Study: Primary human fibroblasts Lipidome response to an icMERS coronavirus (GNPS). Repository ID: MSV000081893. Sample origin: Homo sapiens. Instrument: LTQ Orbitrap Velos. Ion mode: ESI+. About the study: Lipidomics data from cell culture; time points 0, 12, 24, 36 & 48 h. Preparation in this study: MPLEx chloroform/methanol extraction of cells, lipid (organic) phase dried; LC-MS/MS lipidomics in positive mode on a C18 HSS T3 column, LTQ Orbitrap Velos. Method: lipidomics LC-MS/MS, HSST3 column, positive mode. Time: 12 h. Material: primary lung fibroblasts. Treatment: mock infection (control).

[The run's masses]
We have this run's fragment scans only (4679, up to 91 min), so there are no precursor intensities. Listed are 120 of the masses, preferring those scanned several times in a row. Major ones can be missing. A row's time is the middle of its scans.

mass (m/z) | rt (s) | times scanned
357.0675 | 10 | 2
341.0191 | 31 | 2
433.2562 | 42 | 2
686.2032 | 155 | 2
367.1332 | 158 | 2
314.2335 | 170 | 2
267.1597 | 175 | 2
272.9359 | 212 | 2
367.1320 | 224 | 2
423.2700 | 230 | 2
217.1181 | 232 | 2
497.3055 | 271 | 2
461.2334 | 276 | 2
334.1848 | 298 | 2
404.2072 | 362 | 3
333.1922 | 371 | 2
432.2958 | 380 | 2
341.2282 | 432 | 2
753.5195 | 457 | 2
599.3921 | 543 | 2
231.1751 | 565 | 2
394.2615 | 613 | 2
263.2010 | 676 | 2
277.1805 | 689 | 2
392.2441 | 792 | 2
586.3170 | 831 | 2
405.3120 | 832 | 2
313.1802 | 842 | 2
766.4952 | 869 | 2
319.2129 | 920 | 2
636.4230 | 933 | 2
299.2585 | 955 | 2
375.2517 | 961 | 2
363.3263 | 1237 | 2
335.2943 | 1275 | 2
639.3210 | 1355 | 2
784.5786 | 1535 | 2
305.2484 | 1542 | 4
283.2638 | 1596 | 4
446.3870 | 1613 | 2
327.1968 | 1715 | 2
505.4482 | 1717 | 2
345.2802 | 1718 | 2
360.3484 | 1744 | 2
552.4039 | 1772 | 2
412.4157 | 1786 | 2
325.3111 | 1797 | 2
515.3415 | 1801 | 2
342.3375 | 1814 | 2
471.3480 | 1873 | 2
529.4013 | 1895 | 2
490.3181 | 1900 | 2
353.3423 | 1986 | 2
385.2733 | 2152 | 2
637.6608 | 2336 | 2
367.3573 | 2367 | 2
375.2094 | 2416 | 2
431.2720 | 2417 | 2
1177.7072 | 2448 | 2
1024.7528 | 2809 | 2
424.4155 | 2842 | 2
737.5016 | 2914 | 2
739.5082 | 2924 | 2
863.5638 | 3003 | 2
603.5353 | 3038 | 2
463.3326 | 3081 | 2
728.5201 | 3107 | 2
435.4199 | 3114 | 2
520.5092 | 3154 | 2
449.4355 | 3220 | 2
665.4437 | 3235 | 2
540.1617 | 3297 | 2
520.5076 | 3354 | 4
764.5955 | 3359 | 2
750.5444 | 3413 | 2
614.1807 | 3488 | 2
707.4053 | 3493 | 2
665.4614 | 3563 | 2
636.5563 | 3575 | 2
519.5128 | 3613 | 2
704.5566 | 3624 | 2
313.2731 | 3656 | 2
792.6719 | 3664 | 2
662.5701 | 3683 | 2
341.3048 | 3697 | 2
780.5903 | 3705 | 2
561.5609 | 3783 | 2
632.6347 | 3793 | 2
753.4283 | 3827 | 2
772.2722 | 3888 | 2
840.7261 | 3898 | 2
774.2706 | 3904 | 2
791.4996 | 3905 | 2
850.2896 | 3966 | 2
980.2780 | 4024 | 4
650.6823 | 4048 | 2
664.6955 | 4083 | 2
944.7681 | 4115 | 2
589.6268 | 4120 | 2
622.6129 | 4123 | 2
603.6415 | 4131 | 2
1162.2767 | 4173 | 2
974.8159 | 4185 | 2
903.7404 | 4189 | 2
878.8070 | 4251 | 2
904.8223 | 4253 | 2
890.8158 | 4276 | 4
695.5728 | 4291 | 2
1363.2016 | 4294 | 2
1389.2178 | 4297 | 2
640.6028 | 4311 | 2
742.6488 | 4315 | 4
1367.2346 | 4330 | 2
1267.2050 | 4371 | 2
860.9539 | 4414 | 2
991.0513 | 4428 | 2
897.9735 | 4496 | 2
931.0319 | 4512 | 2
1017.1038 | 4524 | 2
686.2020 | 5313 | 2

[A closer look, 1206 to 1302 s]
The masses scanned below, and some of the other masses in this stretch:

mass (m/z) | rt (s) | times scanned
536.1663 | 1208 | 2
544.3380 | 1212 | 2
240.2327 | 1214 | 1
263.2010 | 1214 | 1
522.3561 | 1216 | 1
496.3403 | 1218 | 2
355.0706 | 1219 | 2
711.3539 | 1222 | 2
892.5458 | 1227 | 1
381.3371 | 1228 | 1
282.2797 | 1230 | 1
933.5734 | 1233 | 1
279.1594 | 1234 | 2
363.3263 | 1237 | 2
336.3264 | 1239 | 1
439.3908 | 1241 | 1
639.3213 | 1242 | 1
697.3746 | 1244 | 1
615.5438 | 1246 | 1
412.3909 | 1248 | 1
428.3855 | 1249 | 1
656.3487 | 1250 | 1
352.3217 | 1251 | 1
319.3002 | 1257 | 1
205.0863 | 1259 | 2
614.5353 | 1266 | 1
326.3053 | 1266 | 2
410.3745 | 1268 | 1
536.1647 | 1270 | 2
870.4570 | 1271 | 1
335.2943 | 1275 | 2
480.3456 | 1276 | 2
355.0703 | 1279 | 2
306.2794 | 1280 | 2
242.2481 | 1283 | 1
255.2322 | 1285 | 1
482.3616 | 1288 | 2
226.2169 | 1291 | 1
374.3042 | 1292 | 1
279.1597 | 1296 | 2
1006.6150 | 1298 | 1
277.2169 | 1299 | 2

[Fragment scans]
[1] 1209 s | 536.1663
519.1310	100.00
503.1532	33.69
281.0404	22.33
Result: Reads as siloxane background ion. This scan alone may not settle the call. (p = 0.93)

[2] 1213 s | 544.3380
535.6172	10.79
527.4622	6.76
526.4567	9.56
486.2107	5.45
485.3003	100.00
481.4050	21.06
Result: C26H52NNaO7P+; most likely C26H52NO7P as [M+Na]+. No structure assigned. (p = 0.93) Likely class: Glycerophospholipids. This scan alone may not settle the call.

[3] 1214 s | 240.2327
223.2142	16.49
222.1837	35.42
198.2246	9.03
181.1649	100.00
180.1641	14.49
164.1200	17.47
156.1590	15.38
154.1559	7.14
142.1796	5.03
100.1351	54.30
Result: Ion formula probably C15H30NO+. This scan alone may not settle the call. Some main peaks are unassigned, so the spectrum may be mixed.

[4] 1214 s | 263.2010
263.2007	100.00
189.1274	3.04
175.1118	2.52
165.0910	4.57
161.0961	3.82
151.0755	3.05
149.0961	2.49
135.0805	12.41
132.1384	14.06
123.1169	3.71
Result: C17H27O2+; most likely C17H26O2 as [M+H]+. No structure assigned. (p = 0.76).
Peak formulas, by exact mass:
- 263.2007 C17H27O2+ (precursor)
- 189.1274 C13H17O+
- 175.1118 C12H15O+
- 165.0910 C10H13O2+
- 161.0961 C11H13O+
- 151.0755 C9H11O2+
- 149.0961 C10H13O+
- 135.0805 C9H11O+
- 123.1169 C9H15+

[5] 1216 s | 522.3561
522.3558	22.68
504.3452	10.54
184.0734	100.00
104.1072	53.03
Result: Elutes with scan 2, and together they fit one molecule, C26H52NO7P, as [M+Na]+ there and [M+H]+ here. LPC 18:1, C26H52NO7P, [M+H]+; lysophosphatidylcholine by its class-specific fragments.
Peak formulas, by exact mass:
- 522.3558 C26H53NO7P+ (precursor)
- 504.3452 C26H51NO6P+
- 184.0734 C5H15NO4P+
- 104.1072 C5H14NO+

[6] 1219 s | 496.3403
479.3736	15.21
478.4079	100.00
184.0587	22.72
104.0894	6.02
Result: Ion formula C24H51NO7P+; adduct and structure open. This scan alone may not settle the call. Some main peaks are unassigned, so the spectrum may be mixed.

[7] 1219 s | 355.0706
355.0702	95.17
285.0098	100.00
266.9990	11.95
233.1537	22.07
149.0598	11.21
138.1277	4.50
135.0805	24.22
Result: Reads as siloxane background ion. (p = 0.95)

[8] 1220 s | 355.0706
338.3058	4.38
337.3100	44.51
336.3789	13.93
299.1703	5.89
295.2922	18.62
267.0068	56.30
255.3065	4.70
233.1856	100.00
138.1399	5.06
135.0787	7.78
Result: Reads as siloxane background ion. This scan alone may not settle the call. (p = 0.93)

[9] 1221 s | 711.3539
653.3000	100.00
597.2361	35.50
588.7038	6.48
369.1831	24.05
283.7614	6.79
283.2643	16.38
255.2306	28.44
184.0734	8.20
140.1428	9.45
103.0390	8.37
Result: By mass alone: 140.1428 C9H18N+, 103.0390 C4H7O3+.

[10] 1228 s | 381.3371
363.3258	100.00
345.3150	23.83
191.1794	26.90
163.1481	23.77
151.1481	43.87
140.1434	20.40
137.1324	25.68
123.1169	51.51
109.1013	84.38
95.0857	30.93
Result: C24H45O3+; most likely C24H44O3 as [M+H]+. No structure assigned. (p = 0.81).
Peak formulas, by exact mass:
- 363.3258 C24H43O2+
- 345.3150 C24H41O+
- 191.1794 C14H23+
- 163.1481 C12H19+
- 151.1481 C11H19+
- 137.1324 C10H17+
- 123.1169 C9H15+
- 109.1013 C8H13+
- 95.0857 C7H11+

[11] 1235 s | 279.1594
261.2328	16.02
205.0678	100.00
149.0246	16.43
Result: Ion formula probably C16H23O4+. Some main peaks are unassigned, so the spectrum may be mixed.

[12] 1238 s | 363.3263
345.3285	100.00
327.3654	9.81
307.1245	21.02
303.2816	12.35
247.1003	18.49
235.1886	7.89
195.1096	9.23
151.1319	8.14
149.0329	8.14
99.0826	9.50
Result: Ion formula probably C24H43O2+. This scan alone may not settle the call. Some main peaks are unassigned, so the spectrum may be mixed.

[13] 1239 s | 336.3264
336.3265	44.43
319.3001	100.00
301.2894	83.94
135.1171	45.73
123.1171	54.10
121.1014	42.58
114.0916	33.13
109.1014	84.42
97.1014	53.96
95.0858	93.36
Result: A weak lead: FA 22:2 amide, C22H41NO, [M+H]+. (p = 0.79).
Peak formulas, by exact mass:
- 336.3265 C22H42NO+ (precursor)
- 319.3001 C22H39O+
- 301.2894 C22H37+
- 135.1171 C10H15+
- 123.1171 C9H15+
- 121.1014 C9H13+
- 114.0916 C6H12NO+
- 109.1014 C8H13+
- 97.1014 C7H13+
- 95.0858 C7H11+

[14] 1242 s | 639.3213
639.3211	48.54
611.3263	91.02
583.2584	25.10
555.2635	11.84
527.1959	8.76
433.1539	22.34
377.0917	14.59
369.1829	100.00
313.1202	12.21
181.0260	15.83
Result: Precursor loses CO to 611.3263, C4H8 to 583.2584. Formula candidates: C33H53O8P2+, score 0.58. If right, neutral C33H52O8P2, [M+H]+. If C33H53O8P2+: assigned ions: 611.3263 C32H53O7P2+, 583.2584 C29H45O8P2+, 555.2635 C28H45O7P2+, 527.1959 C25H37O8P2+, 433.1539 C19H31O7P2+, 377.0917 C15H23O7P2+, 369.1829 C19H30O5P+, 181.0260 C5H10O5P+.

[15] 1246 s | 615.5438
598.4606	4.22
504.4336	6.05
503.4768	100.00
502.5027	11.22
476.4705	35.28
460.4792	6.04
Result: Reads as inorganic or metal-containing ion. This scan alone may not settle the call. (p = 0.78)

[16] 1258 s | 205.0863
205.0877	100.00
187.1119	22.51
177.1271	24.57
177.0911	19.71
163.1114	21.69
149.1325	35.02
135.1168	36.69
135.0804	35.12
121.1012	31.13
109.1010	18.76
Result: Ion formula C12H13O3+; adduct and structure open.

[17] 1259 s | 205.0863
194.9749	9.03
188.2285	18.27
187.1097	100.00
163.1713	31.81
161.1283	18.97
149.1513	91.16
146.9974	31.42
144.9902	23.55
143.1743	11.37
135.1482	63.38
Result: Ion formula C12H13O3+; adduct and structure open. This scan alone may not settle the call. Some main peaks are unassigned, so the spectrum may be mixed.

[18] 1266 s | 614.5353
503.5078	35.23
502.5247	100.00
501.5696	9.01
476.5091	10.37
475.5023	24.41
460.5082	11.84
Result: Reads as inorganic or metal-containing ion. This scan alone may not settle the call. (p = 0.78)

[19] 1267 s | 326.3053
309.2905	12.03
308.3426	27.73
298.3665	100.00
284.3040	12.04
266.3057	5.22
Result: Ion formula C20H40NO2+; adduct and structure open. Some main peaks are unassigned, so the spectrum may be mixed.

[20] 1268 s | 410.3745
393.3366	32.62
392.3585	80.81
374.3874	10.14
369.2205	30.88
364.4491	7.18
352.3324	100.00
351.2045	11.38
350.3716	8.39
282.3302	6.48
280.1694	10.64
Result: Ion formula probably C24H48N3O2+. This scan alone may not settle the call.

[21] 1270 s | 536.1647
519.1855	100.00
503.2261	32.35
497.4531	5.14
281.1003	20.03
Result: Reads as siloxane background ion. This scan alone may not settle the call. (p = 0.93)

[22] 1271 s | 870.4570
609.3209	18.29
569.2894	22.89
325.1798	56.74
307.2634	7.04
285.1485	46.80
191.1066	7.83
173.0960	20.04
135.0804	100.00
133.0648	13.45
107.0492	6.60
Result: C54H64NO9+; most likely C54H60O9 as [M+NH4]+. No structure assigned. (p = 0.82). Likely class: Benzene and substituted derivatives.
Possible structures for C54H60O9 [M+NH4]+ (probability):
- CC1(C)c2ccc(cc2)OCC(O)COc2ccc(cc2)C(C)(C)c2ccc(cc2)OCC(O)COc2ccc(cc2)C(C)(C)c2ccc(cc2)OCC(O)COc2ccc1cc2 0.16
- CC(C)(c1ccc(O)cc1)c1ccc(OCC(O)COc2ccc(C(C)(C)c3ccc(OCC(O)COc4ccc(C(C)(C)c5ccc(OCC6CO6)cc5)cc4)cc3)cc2)cc1 (in silico) 0.06
- C=C(C)c1ccccc1OCC(O)COc1ccc(C(C)(C)c2ccc(OCC(O)COc3ccc(C(C)(C)c4ccc(OCC(O)COc5ccccc5)cc4)cc3)cc2)cc1 (in silico) 0.03
- not listed 0.75
Peak formulas, by exact mass:
- 609.3209 C39H45O6+
- 569.2894 C36H41O6+
- 325.1798 C21H25O3+
- 307.2634 C20H35O2+
- 285.1485 C18H21O3+
- 191.1066 C12H15O2+
- 173.0960 C12H13O+
- 135.0804 C9H11O+
- 133.0648 C9H9O+
- 107.0492 C7H7O+

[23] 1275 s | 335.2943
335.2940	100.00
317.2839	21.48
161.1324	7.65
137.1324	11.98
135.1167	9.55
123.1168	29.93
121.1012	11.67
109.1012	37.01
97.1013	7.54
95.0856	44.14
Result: C22H39O2+; most likely C22H38O2 as [M+H]+. No structure assigned. (p = 0.85).
Peak formulas, by exact mass:
- 335.2940 C22H39O2+ (precursor)
- 317.2839 C22H37O+
- 161.1324 C12H17+
- 137.1324 C10H17+
- 135.1167 C10H15+
- 123.1168 C9H15+
- 121.1012 C9H13+
- 109.1012 C8H13+
- 97.1013 C7H13+
- 95.0856 C7H11+

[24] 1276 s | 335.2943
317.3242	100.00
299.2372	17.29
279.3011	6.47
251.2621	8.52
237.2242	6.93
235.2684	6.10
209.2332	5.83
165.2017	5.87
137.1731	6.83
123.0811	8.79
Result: Ion formula C22H39O2+; adduct and structure open. This scan alone may not settle the call. Some main peaks are unassigned, so the spectrum may be mixed.

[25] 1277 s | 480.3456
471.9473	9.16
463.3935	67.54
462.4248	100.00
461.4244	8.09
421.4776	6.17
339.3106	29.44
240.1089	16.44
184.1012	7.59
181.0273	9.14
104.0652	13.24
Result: Ion formula probably C24H51NO6P+.

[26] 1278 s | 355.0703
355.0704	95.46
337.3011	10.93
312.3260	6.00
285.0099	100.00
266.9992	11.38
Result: Reads as siloxane background ion. (p = 0.95)

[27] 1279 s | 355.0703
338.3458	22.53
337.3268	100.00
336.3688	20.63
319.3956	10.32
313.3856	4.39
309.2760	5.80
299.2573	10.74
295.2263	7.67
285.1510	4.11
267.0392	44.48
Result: Reads as siloxane background ion. This scan alone may not settle the call. (p = 0.93)

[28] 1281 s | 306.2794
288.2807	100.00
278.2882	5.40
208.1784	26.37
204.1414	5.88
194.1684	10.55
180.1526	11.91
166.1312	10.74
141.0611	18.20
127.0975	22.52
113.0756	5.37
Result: Ion formula probably C20H36NO+. Some main peaks are unassigned, so the spectrum may be mixed.

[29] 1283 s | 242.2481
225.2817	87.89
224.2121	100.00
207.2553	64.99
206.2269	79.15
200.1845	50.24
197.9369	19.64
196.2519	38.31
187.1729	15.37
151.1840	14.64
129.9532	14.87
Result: Ion formula probably C15H32NO+. Some main peaks are unassigned, so the spectrum may be mixed.

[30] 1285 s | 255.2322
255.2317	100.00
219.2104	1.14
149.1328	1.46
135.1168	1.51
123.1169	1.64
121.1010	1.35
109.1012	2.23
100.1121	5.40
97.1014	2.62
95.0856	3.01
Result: Ion formula C16H31O2+; adduct and structure open. (p = 1.00).
Peak formulas, by exact mass:
- 255.2317 C16H31O2+ (precursor)
- 219.2104 C16H27+
- 135.1168 C10H15+
- 123.1169 C9H15+
- 121.1010 C9H13+
- 109.1012 C8H13+
- 97.1014 C7H13+
- 95.0856 C7H11+

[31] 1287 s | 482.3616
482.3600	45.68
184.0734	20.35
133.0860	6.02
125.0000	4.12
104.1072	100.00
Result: A weak lead: LPC O-16:0, C24H52NO6P, [M+H]+. (p = 0.67).
Peak formulas, by exact mass:
- 482.3600 C24H53NO6P+ (precursor)
- 184.0734 C5H15NO4P+
- 125.0000 C2H6O4P+
- 104.1072 C5H14NO+

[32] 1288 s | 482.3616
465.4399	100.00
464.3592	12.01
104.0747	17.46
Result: Ion formula C24H53NO6P+; adduct and structure open. This scan alone may not settle the call. Some main peaks are unassigned, so the spectrum may be mixed.

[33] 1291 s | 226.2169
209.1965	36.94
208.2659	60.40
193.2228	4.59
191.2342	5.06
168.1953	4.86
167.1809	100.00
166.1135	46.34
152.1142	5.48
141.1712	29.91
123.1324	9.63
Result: Ion formula probably C14H28NO+. Some main peaks are unassigned, so the spectrum may be mixed.

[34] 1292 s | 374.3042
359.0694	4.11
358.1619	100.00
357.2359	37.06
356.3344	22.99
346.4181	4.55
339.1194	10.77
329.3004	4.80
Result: Ion formula C22H41NNaO2+; adduct and structure open. This ion alone may not settle the call.

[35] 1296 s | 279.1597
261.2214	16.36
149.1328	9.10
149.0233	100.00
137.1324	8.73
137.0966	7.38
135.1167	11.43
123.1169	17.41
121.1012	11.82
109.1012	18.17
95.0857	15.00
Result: C16H23O4+; most likely C16H22O4 as [M+H]+. No structure assigned. (p = 0.96). Likely class: Benzene and substituted derivatives.
Possible structures for C16H22O4 [M+H]+ (probability):
- Dibutyl phthalate, CCCCOC(=O)c1ccccc1C(=O)OCCCC 0.20
- Diisobutyl phthalate, CC(C)COC(=O)c1ccccc1C(=O)OCC(C)C 0.11
- MEHP, CCCCC(CC)COC(=O)c1ccccc1C(=O)O 0.06
- Octyl hydrogen phthalate, CCCCCCCCOC(=O)c1ccccc1C(=O)O 0.04
- not listed 0.59
Peak formulas, by exact mass:
- 149.1328 C11H17+
- 149.0233 C8H5O3+
- 137.1324 C10H17+
- 137.0966 C9H13O+
- 135.1167 C10H15+
- 123.1169 C9H15+
- 121.1012 C9H13+
- 109.1012 C8H13+
- 95.0857 C7H11+

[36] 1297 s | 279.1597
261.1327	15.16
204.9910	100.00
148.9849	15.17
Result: Ion formula C16H23O4+; adduct and structure open. This scan alone may not settle the call. Some main peaks are unassigned, so the spectrum may be mixed.

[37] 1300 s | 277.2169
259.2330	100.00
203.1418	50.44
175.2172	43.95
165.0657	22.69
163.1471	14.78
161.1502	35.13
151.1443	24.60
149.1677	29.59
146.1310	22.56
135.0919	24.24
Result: Ion formula probably C18H29O2+. Some main peaks are unassigned, so the spectrum may be mixed.

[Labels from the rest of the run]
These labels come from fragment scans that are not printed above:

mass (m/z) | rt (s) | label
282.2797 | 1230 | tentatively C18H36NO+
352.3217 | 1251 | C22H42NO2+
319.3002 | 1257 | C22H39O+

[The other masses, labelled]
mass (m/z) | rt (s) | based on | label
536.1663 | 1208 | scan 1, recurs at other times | probably a siloxane background ion (perhaps background, or a peak's tail)
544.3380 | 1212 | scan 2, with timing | probably [M+Na]+ of the molecule that gives 522.3561 (LPC 18:1)
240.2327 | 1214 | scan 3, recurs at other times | tentatively C15H30NO+ (the spectrum may be mixed) (perhaps background, or a peak's tail)
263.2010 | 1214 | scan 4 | probably C17H26O2 [M+H]+
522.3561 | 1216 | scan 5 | LPC 18:1, C26H52NO7P [M+H]+
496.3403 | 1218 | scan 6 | probably C24H51NO7P+ (the spectrum may be mixed)
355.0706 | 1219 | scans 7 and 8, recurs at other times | probably a siloxane background ion (perhaps background, or a peak's tail)
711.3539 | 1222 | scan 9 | unknown
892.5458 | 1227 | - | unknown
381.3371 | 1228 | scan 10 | probably C24H44O3 [M+H]+
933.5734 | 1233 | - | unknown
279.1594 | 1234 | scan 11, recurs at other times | tentatively C16H23O4+ (the spectrum may be mixed) (perhaps background, or a peak's tail)
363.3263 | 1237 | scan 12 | tentatively C24H43O2+ (the spectrum may be mixed)
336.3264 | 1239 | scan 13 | tentatively FA 22:2 amide, C22H41NO [M+H]+, usually a lab contaminant
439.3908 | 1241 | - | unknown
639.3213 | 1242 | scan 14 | unknown
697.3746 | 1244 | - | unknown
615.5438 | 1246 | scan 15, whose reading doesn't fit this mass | unknown
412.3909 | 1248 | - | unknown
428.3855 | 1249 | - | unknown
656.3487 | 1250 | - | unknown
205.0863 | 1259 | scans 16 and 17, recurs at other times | probably C12H13O3+ (perhaps background, or a peak's tail)
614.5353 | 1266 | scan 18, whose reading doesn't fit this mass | unknown
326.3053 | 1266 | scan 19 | probably C20H40NO2+ (the spectrum may be mixed)
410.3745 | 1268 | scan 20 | tentatively C24H48N3O2+
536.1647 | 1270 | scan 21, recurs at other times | probably a siloxane background ion (perhaps background, or a peak's tail)
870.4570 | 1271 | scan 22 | probably C54H60O9 [M+NH4]+
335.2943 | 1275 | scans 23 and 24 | probably C22H38O2 [M+H]+
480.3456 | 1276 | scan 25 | tentatively C24H51NO6P+
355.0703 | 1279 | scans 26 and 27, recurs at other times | probably a siloxane background ion (perhaps background, or a peak's tail)
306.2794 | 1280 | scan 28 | tentatively C20H36NO+ (the spectrum may be mixed)
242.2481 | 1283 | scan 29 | tentatively C15H32NO+ (the spectrum may be mixed)
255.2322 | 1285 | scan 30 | C16H31O2+
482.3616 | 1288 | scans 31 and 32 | tentatively LPC O-16:0, C24H52NO6P [M+H]+
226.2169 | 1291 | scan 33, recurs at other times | tentatively C14H28NO+ (the spectrum may be mixed) (perhaps background, or a peak's tail)
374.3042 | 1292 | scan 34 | probably C22H41NNaO2+
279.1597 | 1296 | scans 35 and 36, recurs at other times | probably C16H22O4 [M+H]+ (perhaps background, or a peak's tail)
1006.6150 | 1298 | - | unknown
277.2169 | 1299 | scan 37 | tentatively C18H29O2+ (the spectrum may be mixed)

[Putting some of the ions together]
- At 1216 s, 2 masses probably come from one molecule, LPC 18:1 (C26H52NO7P): 522.3561 [M+H]+ and 544.3380 [M+Na]+.